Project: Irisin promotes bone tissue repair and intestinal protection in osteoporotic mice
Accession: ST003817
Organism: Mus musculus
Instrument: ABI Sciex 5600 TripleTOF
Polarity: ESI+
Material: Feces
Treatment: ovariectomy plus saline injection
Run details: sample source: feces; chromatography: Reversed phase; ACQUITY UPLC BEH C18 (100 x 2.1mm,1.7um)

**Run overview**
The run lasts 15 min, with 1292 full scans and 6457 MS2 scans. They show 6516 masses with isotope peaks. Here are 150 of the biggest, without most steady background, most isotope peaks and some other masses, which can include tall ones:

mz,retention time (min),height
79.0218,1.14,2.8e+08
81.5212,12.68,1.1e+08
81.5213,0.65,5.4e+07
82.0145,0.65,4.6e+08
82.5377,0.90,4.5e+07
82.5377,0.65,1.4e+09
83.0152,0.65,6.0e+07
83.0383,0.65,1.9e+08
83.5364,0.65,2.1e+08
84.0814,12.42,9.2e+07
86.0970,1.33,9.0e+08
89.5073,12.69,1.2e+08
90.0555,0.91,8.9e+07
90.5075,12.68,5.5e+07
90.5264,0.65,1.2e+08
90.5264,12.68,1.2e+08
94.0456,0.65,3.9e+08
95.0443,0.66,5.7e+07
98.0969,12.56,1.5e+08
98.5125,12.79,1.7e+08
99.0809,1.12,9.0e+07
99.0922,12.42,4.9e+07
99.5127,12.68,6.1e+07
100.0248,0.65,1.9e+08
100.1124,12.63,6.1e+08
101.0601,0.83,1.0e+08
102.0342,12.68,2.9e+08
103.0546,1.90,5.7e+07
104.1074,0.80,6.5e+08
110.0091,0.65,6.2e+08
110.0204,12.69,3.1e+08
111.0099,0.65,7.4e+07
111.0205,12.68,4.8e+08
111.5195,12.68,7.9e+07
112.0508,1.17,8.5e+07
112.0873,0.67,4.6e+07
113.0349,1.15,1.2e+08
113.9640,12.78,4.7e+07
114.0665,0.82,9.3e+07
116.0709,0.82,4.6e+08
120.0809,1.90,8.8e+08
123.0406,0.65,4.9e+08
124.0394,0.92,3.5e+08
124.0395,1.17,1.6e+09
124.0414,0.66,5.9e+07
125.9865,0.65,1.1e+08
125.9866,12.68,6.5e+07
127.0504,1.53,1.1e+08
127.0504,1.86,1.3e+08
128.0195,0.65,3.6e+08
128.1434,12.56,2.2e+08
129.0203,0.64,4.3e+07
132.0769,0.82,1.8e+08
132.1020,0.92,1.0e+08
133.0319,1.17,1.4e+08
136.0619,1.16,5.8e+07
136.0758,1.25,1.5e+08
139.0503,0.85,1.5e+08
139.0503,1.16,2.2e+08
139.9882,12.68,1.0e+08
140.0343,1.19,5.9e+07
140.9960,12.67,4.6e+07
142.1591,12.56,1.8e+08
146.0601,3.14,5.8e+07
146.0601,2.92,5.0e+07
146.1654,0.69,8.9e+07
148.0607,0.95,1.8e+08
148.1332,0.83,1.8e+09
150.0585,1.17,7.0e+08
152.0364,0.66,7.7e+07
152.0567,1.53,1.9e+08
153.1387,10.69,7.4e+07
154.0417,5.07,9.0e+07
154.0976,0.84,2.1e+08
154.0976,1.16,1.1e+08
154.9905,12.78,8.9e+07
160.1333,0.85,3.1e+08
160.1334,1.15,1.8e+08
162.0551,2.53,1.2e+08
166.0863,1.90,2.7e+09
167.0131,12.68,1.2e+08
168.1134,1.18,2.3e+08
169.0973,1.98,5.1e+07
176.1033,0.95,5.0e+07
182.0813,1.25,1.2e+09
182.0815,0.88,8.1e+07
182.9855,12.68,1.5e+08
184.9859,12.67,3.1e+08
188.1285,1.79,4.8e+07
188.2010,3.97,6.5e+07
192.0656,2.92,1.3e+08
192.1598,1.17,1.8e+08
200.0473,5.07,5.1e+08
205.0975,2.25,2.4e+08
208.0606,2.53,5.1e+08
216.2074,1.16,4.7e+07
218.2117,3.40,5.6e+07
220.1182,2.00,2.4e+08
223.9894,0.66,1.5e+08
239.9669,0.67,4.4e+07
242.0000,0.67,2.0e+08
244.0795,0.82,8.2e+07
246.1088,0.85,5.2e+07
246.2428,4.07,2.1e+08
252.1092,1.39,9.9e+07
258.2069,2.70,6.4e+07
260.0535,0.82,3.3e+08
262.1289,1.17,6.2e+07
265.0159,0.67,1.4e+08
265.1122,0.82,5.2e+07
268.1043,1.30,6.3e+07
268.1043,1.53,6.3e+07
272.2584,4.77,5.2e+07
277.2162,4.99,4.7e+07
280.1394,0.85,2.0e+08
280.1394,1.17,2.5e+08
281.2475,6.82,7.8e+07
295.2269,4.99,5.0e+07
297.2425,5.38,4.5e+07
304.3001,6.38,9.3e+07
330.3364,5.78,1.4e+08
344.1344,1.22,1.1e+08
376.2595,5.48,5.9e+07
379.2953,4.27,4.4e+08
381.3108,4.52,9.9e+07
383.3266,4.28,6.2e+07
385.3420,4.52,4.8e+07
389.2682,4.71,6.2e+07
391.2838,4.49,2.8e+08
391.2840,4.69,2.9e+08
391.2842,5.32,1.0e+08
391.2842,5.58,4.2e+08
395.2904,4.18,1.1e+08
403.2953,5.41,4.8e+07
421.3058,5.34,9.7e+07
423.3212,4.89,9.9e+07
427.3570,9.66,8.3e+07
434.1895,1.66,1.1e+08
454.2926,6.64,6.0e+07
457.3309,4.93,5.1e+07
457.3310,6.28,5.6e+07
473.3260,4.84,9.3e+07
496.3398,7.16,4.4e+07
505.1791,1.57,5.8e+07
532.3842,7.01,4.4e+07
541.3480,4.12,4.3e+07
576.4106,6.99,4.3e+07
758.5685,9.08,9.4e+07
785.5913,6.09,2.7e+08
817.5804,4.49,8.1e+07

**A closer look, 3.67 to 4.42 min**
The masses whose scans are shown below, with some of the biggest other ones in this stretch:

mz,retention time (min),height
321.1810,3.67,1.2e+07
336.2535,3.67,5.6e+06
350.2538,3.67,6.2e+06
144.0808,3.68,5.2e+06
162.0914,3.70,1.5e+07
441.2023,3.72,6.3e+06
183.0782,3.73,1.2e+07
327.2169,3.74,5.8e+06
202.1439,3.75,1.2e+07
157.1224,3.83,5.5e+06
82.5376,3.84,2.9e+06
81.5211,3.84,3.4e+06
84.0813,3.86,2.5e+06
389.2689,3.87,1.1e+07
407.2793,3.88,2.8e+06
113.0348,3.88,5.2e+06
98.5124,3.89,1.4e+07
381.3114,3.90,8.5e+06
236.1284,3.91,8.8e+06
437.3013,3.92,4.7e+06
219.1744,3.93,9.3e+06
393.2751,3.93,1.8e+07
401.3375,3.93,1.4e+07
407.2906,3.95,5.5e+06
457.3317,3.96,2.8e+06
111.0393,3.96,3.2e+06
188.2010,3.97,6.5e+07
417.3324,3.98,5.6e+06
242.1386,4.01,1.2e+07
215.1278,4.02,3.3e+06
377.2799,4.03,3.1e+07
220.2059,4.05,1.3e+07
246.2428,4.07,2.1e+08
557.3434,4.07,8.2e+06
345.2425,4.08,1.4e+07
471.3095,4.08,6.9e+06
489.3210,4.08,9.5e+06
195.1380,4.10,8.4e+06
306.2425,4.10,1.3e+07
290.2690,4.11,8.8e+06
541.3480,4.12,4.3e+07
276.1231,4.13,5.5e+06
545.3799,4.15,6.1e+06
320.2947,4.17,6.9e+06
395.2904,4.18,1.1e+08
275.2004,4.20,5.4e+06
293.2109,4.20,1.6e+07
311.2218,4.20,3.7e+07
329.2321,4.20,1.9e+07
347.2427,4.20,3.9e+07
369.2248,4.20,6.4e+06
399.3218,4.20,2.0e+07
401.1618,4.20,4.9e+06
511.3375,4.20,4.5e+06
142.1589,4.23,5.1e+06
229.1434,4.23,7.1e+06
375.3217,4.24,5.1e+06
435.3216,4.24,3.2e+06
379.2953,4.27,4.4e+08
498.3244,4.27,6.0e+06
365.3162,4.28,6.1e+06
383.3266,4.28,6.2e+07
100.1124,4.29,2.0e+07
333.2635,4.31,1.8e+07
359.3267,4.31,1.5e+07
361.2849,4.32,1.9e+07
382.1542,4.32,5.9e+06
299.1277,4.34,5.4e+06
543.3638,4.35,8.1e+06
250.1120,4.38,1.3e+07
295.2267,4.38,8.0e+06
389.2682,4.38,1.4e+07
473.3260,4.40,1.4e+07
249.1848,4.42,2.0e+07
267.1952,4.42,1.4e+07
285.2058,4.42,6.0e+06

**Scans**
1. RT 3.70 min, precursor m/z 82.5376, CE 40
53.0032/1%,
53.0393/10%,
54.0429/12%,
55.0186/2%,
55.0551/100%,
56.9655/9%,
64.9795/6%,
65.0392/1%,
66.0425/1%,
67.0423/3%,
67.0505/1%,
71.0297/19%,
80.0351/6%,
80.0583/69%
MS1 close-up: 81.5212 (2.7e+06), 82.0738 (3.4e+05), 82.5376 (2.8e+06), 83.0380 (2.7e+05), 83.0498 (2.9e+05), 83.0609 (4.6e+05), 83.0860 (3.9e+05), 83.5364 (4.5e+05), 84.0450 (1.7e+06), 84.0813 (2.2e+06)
Formula: undetermined. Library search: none.

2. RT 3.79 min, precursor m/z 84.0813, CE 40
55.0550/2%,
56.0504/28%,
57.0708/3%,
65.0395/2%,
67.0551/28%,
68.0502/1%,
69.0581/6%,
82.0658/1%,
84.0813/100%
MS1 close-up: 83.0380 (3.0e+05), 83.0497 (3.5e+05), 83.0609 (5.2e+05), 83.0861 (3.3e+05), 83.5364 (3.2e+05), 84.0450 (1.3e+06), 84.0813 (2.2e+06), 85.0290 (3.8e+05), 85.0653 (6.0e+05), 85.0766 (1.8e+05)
Losses from the precursor: NH3 to 67.0551, HCN to 57.0708, C2H4 to 56.0504. Ion C5H10N+, likely [M+H]+ of C5H9N; structure open.

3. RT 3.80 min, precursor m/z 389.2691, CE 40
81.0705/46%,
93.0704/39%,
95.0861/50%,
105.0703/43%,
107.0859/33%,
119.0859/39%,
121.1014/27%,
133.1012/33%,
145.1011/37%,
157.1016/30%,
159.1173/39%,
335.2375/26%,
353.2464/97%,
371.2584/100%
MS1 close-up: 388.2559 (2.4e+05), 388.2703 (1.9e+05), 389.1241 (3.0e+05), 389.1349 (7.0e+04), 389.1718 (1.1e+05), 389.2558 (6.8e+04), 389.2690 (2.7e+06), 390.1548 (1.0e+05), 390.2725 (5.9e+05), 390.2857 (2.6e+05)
Losses from the precursor: 3 H2O to 335.2375. Small ions: 159.1173 C12H15+, 119.0859 C9H11+, 105.0703 C8H9+, 95.0861 C7H11+, 81.0705 C6H9+. Formula: undetermined. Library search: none.

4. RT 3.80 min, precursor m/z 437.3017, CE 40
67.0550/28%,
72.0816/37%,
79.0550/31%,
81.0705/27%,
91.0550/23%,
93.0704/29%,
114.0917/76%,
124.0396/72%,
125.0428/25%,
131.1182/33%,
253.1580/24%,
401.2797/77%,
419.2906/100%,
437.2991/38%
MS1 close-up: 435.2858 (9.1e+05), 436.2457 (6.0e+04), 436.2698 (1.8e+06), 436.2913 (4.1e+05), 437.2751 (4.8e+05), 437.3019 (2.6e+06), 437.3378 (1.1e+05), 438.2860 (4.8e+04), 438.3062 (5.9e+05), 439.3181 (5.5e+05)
Best ion formula, uncertain: C24H41N2O5+.

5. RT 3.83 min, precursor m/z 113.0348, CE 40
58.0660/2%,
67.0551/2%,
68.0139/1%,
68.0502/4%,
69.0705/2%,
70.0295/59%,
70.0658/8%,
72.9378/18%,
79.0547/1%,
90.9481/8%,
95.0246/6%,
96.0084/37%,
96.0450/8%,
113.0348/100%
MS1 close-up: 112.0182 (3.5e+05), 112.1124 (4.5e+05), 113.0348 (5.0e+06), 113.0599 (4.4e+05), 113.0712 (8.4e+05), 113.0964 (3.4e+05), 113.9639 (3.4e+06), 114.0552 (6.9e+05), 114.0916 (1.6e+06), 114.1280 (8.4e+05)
Losses from the precursor: NH3 to 96.0084, HNCO to 70.0295. [M+H]+ of C4H4N2O2; best candidate, uncertain: Uracil, O=c1cc[nH]c(=O)[nH]1.
Candidates for C4H4N2O2 [M+H]+, with the chance of each:
- 61% Uracil, O=c1cc[nH]c(=O)[nH]1
- 39% not listed

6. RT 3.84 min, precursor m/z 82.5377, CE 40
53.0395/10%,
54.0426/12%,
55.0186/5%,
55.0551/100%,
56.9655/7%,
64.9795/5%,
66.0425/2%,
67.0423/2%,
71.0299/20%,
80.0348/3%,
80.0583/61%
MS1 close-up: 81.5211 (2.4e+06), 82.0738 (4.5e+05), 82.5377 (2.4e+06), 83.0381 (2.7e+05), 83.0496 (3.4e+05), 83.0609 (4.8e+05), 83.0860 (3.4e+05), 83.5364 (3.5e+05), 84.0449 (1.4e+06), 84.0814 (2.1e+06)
Formula: undetermined. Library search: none. The spectrum may be mixed.

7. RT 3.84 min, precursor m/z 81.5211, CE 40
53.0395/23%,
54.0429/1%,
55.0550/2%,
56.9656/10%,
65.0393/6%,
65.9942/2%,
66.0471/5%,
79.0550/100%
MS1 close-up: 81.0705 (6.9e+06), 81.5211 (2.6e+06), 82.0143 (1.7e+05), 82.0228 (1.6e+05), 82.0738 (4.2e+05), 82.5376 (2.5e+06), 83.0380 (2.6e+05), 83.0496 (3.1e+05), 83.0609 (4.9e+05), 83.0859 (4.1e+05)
Formula: undetermined. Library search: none. The spectrum may be mixed.

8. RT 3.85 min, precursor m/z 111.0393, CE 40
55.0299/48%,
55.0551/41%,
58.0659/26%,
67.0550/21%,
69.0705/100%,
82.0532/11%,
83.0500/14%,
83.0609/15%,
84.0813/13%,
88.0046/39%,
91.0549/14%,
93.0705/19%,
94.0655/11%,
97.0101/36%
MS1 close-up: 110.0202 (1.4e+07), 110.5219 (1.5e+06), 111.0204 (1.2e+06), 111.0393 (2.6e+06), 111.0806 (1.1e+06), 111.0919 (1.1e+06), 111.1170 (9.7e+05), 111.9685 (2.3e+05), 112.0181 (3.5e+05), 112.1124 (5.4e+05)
Formula: undetermined. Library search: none. The spectrum may be mixed.

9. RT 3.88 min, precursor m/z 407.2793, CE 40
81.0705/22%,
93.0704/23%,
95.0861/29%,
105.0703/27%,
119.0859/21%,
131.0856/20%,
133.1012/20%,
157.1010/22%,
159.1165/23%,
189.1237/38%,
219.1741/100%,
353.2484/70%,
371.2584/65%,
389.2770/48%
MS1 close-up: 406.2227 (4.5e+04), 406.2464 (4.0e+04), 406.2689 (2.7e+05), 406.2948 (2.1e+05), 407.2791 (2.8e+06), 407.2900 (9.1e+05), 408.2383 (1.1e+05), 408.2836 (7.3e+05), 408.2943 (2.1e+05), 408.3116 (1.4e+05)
Losses from the precursor: 2 H2O to 371.2584, 3 H2O to 353.2484. Small ions: 119.0859 C9H11+, 105.0703 C8H9+, 95.0861 C7H11+, 93.0704 C7H9+, 81.0705 C6H9+. Formula: undetermined. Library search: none.

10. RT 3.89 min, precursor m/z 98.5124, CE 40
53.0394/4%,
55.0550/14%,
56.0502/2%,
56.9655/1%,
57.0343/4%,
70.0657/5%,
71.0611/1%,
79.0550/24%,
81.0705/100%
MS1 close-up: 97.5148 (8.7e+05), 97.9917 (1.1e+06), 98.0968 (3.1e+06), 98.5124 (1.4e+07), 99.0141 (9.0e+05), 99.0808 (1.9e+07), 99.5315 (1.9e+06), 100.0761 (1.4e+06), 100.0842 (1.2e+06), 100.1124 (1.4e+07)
Formula: undetermined. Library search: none. The spectrum may be mixed.

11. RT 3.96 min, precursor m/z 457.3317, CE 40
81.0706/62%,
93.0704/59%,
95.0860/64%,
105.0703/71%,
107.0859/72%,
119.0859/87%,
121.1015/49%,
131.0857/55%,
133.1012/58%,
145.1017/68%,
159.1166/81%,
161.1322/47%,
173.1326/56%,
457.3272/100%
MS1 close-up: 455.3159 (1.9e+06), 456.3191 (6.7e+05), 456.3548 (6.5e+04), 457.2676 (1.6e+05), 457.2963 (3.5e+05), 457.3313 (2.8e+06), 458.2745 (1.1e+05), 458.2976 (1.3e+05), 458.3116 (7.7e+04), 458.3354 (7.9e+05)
Small ions: 145.1017 C11H13+, 119.0859 C9H11+, 107.0859 C8H11+, 105.0703 C8H9+, 95.0860 C7H11+. Formula: undetermined. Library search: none.

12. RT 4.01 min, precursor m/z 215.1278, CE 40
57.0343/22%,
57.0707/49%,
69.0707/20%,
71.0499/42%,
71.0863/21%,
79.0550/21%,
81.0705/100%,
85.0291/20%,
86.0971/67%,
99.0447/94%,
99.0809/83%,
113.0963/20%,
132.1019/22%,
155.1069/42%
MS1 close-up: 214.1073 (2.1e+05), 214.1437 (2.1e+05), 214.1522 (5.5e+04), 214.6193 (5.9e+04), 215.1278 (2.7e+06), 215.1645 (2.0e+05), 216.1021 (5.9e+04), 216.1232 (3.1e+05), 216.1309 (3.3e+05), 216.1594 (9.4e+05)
Losses from the precursor: C2H4O2 to 155.1069, C6H10O4 to 69.0707. Small ions: 99.0809 C6H11O+, 99.0447 C5H7O2+, 86.0971 C5H12N+, 81.0705 C6H9+, 57.0707 C4H9+. Commonly read as 86.0971 (leucine or isoleucine immonium), though other structures fit. Formula: undetermined. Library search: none.

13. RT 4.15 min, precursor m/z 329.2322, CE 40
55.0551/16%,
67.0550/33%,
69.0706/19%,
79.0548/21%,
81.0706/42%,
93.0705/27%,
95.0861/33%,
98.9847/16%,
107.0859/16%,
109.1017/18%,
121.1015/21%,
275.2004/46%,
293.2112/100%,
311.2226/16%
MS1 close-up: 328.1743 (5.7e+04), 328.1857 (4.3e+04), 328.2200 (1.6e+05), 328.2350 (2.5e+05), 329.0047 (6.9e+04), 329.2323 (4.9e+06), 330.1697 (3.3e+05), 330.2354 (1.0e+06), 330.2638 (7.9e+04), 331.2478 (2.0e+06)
Losses from the precursor: H2O to 311.2226, 2 H2O to 293.2112, 3 H2O to 275.2004. Ion C18H33O5+, likely [M+H]+ of C18H32O5; structure open.

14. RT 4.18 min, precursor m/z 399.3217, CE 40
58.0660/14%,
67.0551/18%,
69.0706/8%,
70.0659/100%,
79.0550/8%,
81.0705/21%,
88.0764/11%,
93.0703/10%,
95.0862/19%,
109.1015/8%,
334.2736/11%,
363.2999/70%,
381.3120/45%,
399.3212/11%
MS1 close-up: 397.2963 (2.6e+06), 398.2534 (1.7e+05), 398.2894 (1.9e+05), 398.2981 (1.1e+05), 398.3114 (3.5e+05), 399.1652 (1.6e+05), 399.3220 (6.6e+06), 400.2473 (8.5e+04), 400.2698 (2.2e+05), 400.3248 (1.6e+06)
Ion C22H43N2O4+, likely [M+H]+ of C22H42N2O4; structure open.

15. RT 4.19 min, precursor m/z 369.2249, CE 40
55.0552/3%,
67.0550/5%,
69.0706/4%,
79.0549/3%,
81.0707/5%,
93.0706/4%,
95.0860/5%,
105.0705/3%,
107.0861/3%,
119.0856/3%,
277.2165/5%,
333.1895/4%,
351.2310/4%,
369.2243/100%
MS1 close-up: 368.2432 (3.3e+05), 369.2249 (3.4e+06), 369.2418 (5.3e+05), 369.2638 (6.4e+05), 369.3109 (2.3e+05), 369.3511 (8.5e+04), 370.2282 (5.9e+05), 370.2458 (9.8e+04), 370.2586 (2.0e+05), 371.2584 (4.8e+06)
Small ions: 95.0860 C7H11+, 93.0706 C7H9+, 81.0707 C6H9+, 69.0706 C5H9+, 67.0550 C5H7+. Formula: undetermined. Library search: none.

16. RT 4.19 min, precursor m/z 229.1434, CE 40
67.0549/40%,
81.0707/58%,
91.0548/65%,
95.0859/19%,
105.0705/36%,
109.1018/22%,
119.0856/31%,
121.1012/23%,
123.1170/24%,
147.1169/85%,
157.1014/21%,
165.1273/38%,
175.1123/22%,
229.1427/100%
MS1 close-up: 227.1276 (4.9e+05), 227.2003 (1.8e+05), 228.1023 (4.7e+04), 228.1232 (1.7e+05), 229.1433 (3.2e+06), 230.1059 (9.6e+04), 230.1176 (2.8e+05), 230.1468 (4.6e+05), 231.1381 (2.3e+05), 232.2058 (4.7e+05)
C12H20O4, [M+H]+: FA 12:2;O2 or an isomer (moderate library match).

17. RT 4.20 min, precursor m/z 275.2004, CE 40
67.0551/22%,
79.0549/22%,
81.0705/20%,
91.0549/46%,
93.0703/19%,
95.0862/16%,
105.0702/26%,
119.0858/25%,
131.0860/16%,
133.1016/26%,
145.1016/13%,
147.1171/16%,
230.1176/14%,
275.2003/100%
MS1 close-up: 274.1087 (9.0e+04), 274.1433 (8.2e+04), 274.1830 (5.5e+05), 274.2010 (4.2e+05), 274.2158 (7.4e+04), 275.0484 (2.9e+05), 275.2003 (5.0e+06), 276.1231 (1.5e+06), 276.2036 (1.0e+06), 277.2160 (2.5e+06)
Composition C18H27O2+; not identified further. Possibly formed in the source.

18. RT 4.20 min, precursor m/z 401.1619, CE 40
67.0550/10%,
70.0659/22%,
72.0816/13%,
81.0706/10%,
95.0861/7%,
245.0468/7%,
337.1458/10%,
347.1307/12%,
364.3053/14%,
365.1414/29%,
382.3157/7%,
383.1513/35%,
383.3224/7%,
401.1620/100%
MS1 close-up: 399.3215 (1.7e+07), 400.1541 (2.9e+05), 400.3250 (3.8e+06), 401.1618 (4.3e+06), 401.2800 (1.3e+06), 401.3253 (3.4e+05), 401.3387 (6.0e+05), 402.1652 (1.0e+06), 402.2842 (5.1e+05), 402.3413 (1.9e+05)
Losses from the precursor: 2 H2O to 365.1414, 3 H2O to 347.1307, CH2O2 + H2O to 337.1458. Small ions: 95.0861 C7H11+, 81.0706 C6H9+, 72.0816 C4H10N+, 70.0659 C4H8N+, 67.0550 C5H7+. Commonly read as 70.0659 (proline immonium), though other structures fit. Ranked ion formulas (unconfirmed): C20H22FN4O4+ 0.84. Top candidate: [M+H]+ of C20H21FN4O4. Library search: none.

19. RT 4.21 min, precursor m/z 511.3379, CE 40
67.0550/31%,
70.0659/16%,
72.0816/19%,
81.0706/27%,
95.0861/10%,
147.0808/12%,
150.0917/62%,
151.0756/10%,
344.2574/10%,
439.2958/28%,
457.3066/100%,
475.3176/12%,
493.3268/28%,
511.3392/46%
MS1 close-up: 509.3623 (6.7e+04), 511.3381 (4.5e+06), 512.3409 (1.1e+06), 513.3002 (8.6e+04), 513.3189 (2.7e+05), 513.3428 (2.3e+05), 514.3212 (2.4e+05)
Best ion formula, uncertain: C27H47N2O7+.

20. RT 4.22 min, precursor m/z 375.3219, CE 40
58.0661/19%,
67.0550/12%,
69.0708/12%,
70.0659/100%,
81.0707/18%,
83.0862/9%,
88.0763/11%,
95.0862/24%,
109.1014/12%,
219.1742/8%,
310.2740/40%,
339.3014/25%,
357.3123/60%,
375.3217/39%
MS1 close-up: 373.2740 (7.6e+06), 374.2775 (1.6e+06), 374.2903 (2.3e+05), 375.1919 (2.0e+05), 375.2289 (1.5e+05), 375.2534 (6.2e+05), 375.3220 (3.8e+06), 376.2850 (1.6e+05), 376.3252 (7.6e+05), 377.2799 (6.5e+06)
Best ion formula, uncertain: C20H43N2O4+.

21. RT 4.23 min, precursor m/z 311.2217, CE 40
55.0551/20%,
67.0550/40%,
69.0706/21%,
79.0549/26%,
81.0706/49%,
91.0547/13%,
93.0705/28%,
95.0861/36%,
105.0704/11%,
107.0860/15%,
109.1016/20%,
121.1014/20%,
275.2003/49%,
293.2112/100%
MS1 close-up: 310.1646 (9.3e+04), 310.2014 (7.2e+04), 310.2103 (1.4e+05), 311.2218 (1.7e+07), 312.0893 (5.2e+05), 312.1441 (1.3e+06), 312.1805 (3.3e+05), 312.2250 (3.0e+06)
Comes out with scan 13, and the two masses fit one molecule, C18H32O5, as [M+H]+ there and [M+H-H2O]+ here. That would make the ion C18H31O4+.

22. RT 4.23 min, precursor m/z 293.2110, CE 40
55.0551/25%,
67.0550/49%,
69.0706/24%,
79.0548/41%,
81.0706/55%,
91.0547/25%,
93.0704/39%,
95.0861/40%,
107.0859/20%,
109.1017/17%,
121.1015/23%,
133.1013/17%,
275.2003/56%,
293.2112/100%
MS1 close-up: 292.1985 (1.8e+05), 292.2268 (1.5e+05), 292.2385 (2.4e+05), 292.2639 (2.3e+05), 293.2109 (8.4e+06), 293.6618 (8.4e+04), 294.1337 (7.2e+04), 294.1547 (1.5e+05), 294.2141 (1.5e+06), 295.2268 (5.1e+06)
Elutes with scan 13, and together they fit one molecule, C18H32O5, as [M+H]+ there and [M+H-2H2O]+ here. So this ion is probably C18H29O3+.

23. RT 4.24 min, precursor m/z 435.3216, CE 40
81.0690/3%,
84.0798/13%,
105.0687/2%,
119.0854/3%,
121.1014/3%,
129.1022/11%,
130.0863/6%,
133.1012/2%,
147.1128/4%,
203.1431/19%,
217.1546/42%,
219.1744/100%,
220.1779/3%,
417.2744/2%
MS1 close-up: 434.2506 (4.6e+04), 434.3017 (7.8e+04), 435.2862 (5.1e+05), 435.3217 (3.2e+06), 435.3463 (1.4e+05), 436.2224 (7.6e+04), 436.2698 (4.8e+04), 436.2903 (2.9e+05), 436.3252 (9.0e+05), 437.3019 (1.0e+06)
Best ion formula, uncertain: C25H43N2O4+.

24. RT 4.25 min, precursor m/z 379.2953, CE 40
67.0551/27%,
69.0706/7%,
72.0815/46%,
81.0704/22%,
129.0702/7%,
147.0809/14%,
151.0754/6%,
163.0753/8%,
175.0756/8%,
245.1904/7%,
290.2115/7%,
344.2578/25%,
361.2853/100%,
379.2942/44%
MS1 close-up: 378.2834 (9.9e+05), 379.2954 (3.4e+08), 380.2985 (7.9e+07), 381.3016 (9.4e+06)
Ion C22H39N2O3+, likely [M+H]+ of C22H38N2O3; structure open.

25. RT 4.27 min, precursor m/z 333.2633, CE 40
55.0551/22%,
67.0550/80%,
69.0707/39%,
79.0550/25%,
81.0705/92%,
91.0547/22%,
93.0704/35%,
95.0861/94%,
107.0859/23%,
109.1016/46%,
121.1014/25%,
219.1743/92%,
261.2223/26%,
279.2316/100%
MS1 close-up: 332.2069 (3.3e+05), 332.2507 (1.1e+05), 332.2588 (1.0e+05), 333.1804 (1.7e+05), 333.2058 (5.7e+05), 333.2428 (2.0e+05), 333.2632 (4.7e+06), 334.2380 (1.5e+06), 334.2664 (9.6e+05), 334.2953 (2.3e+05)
Losses from the precursor: 3 H2O to 279.2316. Ion C18H37O5+, likely [M+H]+ of C18H36O5; structure open.
Candidates for C18H36O5 [M+H]+, with the chance of each:
- 5% CCCCCC(O)C(O)CC(O)CCCCCCCCC(=O)O (in silico)
- 4% 9,10,13-trihydroxystearic acid, CCCCCC(O)CCC(O)C(O)CCCCCCCC(=O)O
- 3% 9,12,13-trihydroxyoctadecanoic acid, CCCCCC(O)C(O)CCC(O)CCCCCCCC(=O)O (in silico)
- 88% not listed

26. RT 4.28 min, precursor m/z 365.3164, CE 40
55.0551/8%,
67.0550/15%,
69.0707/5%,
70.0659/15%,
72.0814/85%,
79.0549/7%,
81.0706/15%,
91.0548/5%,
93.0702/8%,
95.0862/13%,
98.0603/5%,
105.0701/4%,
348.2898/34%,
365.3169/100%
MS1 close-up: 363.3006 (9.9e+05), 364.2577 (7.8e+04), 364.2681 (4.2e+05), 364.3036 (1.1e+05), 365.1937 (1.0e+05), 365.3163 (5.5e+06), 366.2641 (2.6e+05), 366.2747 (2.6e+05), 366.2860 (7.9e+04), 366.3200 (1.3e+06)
Composition C22H41N2O2+; not identified further.

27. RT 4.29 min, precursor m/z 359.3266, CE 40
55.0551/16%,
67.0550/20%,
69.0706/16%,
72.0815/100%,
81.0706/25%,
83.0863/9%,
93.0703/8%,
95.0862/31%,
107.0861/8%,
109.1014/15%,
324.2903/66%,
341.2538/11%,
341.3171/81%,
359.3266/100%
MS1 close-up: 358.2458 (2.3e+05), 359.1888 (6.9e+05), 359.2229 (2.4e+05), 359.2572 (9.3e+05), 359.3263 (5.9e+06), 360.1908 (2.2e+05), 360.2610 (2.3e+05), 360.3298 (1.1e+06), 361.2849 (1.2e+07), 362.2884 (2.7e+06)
Ion C20H43N2O3+, likely [M+H]+ of C20H42N2O3; structure open.
Candidates for C20H42N2O3 [M+H]+, with the chance of each:
- 9% NCCCCNC(=O)CCCCCCCCC(O)CCCCCCO (in silico)
- 7% NCCCCNC(=O)CCCCCCCC(O)CCCCCCCO (in silico)
- 84% not listed

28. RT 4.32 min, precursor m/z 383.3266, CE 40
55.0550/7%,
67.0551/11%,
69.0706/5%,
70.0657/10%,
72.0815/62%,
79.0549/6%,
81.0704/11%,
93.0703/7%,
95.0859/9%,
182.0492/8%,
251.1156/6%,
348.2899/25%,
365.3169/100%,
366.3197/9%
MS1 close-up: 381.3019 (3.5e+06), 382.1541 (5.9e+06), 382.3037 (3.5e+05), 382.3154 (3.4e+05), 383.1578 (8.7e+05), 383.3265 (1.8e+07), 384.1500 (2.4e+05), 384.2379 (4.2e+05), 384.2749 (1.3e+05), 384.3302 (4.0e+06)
Ion C22H43N2O3+, likely [M+H]+ of C22H42N2O3; structure open.

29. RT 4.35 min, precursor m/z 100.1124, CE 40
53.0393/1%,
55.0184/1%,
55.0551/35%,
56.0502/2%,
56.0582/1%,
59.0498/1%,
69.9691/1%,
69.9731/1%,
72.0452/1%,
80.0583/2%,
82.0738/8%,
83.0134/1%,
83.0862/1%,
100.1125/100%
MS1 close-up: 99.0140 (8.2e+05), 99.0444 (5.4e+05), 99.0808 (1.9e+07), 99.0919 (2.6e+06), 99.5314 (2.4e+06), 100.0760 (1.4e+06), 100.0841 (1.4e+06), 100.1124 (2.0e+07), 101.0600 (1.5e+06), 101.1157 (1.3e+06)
Composition C6H14N+; not identified further.

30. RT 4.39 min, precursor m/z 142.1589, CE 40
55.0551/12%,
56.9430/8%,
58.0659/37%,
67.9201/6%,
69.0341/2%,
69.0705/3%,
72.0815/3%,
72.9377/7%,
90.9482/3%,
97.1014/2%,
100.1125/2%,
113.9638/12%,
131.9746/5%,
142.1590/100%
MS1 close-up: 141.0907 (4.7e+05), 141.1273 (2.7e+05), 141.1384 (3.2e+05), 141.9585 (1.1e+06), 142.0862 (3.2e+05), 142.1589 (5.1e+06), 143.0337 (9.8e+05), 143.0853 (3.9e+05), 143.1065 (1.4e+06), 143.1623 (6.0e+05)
Composition C9H20N+; not identified further.

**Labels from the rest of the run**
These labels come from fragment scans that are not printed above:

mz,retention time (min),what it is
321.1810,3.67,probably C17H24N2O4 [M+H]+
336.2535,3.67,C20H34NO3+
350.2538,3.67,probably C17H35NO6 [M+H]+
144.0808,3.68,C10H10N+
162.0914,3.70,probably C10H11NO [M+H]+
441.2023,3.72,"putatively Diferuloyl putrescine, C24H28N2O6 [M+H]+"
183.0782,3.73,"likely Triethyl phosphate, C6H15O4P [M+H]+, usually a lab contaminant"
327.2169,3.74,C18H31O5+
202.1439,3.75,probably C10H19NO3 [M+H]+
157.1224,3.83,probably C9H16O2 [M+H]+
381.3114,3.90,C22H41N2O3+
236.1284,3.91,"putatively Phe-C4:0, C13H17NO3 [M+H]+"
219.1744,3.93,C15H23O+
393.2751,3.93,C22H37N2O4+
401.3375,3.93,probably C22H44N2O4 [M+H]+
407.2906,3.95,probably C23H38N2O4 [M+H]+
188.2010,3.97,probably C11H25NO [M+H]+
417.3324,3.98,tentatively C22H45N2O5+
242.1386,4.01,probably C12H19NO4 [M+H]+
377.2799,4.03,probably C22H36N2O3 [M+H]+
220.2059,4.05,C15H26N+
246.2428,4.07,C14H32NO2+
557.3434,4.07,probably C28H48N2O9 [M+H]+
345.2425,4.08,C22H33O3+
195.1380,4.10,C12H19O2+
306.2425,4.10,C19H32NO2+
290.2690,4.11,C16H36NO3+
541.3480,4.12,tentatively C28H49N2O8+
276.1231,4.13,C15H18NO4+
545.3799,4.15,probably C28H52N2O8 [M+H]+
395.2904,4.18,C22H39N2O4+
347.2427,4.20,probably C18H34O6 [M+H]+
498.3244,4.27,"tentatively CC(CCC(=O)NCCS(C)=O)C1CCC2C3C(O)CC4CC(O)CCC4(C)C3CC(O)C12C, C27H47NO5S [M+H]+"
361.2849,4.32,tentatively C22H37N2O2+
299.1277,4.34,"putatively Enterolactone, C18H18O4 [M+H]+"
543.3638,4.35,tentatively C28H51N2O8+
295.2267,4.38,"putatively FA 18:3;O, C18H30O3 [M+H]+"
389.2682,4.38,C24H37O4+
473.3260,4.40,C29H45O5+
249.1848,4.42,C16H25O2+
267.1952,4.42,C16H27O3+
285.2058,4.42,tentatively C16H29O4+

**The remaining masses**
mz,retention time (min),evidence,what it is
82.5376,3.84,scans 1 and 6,unknown
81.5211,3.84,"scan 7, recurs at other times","unknown (perhaps background, or a peak's tail)"
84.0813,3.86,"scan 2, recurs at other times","probably C5H9N [M+H]+ (perhaps background, or a peak's tail)"
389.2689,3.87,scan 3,unknown
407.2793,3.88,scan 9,unknown
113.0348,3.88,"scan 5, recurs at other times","tentatively Uracil, C4H4N2O2 [M+H]+ (perhaps background, or a peak's tail)"
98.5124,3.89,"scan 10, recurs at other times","unknown (perhaps background, or a peak's tail)"
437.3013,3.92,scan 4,tentatively C24H41N2O5+
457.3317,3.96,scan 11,unknown
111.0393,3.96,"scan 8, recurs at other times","unknown (perhaps background, or a peak's tail)"
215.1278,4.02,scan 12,unknown
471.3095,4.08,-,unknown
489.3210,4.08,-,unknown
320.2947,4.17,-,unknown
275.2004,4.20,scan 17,C18H27O2+
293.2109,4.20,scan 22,C18H29O3+
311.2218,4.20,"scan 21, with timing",probably [M+H-2H2O]+ of the molecule that gives 347.2427 (C18H34O6)
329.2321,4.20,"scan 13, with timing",probably [M+H-H2O]+ of the molecule that gives 347.2427 (C18H34O6)
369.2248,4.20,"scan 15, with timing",probably [M+Na]+ of the molecule that gives 347.2427 (C18H34O6)
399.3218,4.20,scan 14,probably C22H42N2O4 [M+H]+
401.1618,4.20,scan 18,unknown
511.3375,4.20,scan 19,tentatively C27H47N2O7+
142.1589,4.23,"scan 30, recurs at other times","C9H20N+ (perhaps background, or a peak's tail)"
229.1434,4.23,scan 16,"tentatively FA 12:2;O2 or an isomer, C12H20O4 [M+H]+"
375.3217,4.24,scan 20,tentatively C20H43N2O4+
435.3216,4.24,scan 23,tentatively C25H43N2O4+
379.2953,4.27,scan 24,probably C22H38N2O3 [M+H]+
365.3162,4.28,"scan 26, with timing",probably [M+H-H2O]+ of the molecule that gives 383.3266 (C22H42N2O3)
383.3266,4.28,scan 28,probably C22H42N2O3 [M+H]+
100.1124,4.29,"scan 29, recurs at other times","C6H14N+ (perhaps background, or a peak's tail)"
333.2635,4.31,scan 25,probably C18H36O5 [M+H]+
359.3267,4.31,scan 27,probably C20H42N2O3 [M+H]+
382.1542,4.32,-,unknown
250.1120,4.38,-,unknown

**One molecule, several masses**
- At 4.20 min, 4 masses probably come from one molecule, C18H34O6: 347.2427 [M+H]+, 369.2248 [M+Na]+, 329.2321 [M+H-H2O]+ and 311.2218 [M+H-2H2O]+.
- At 4.28 min, 2 masses probably come from one molecule, C22H42N2O3: 383.3266 [M+H]+ and 365.3162 [M+H-H2O]+.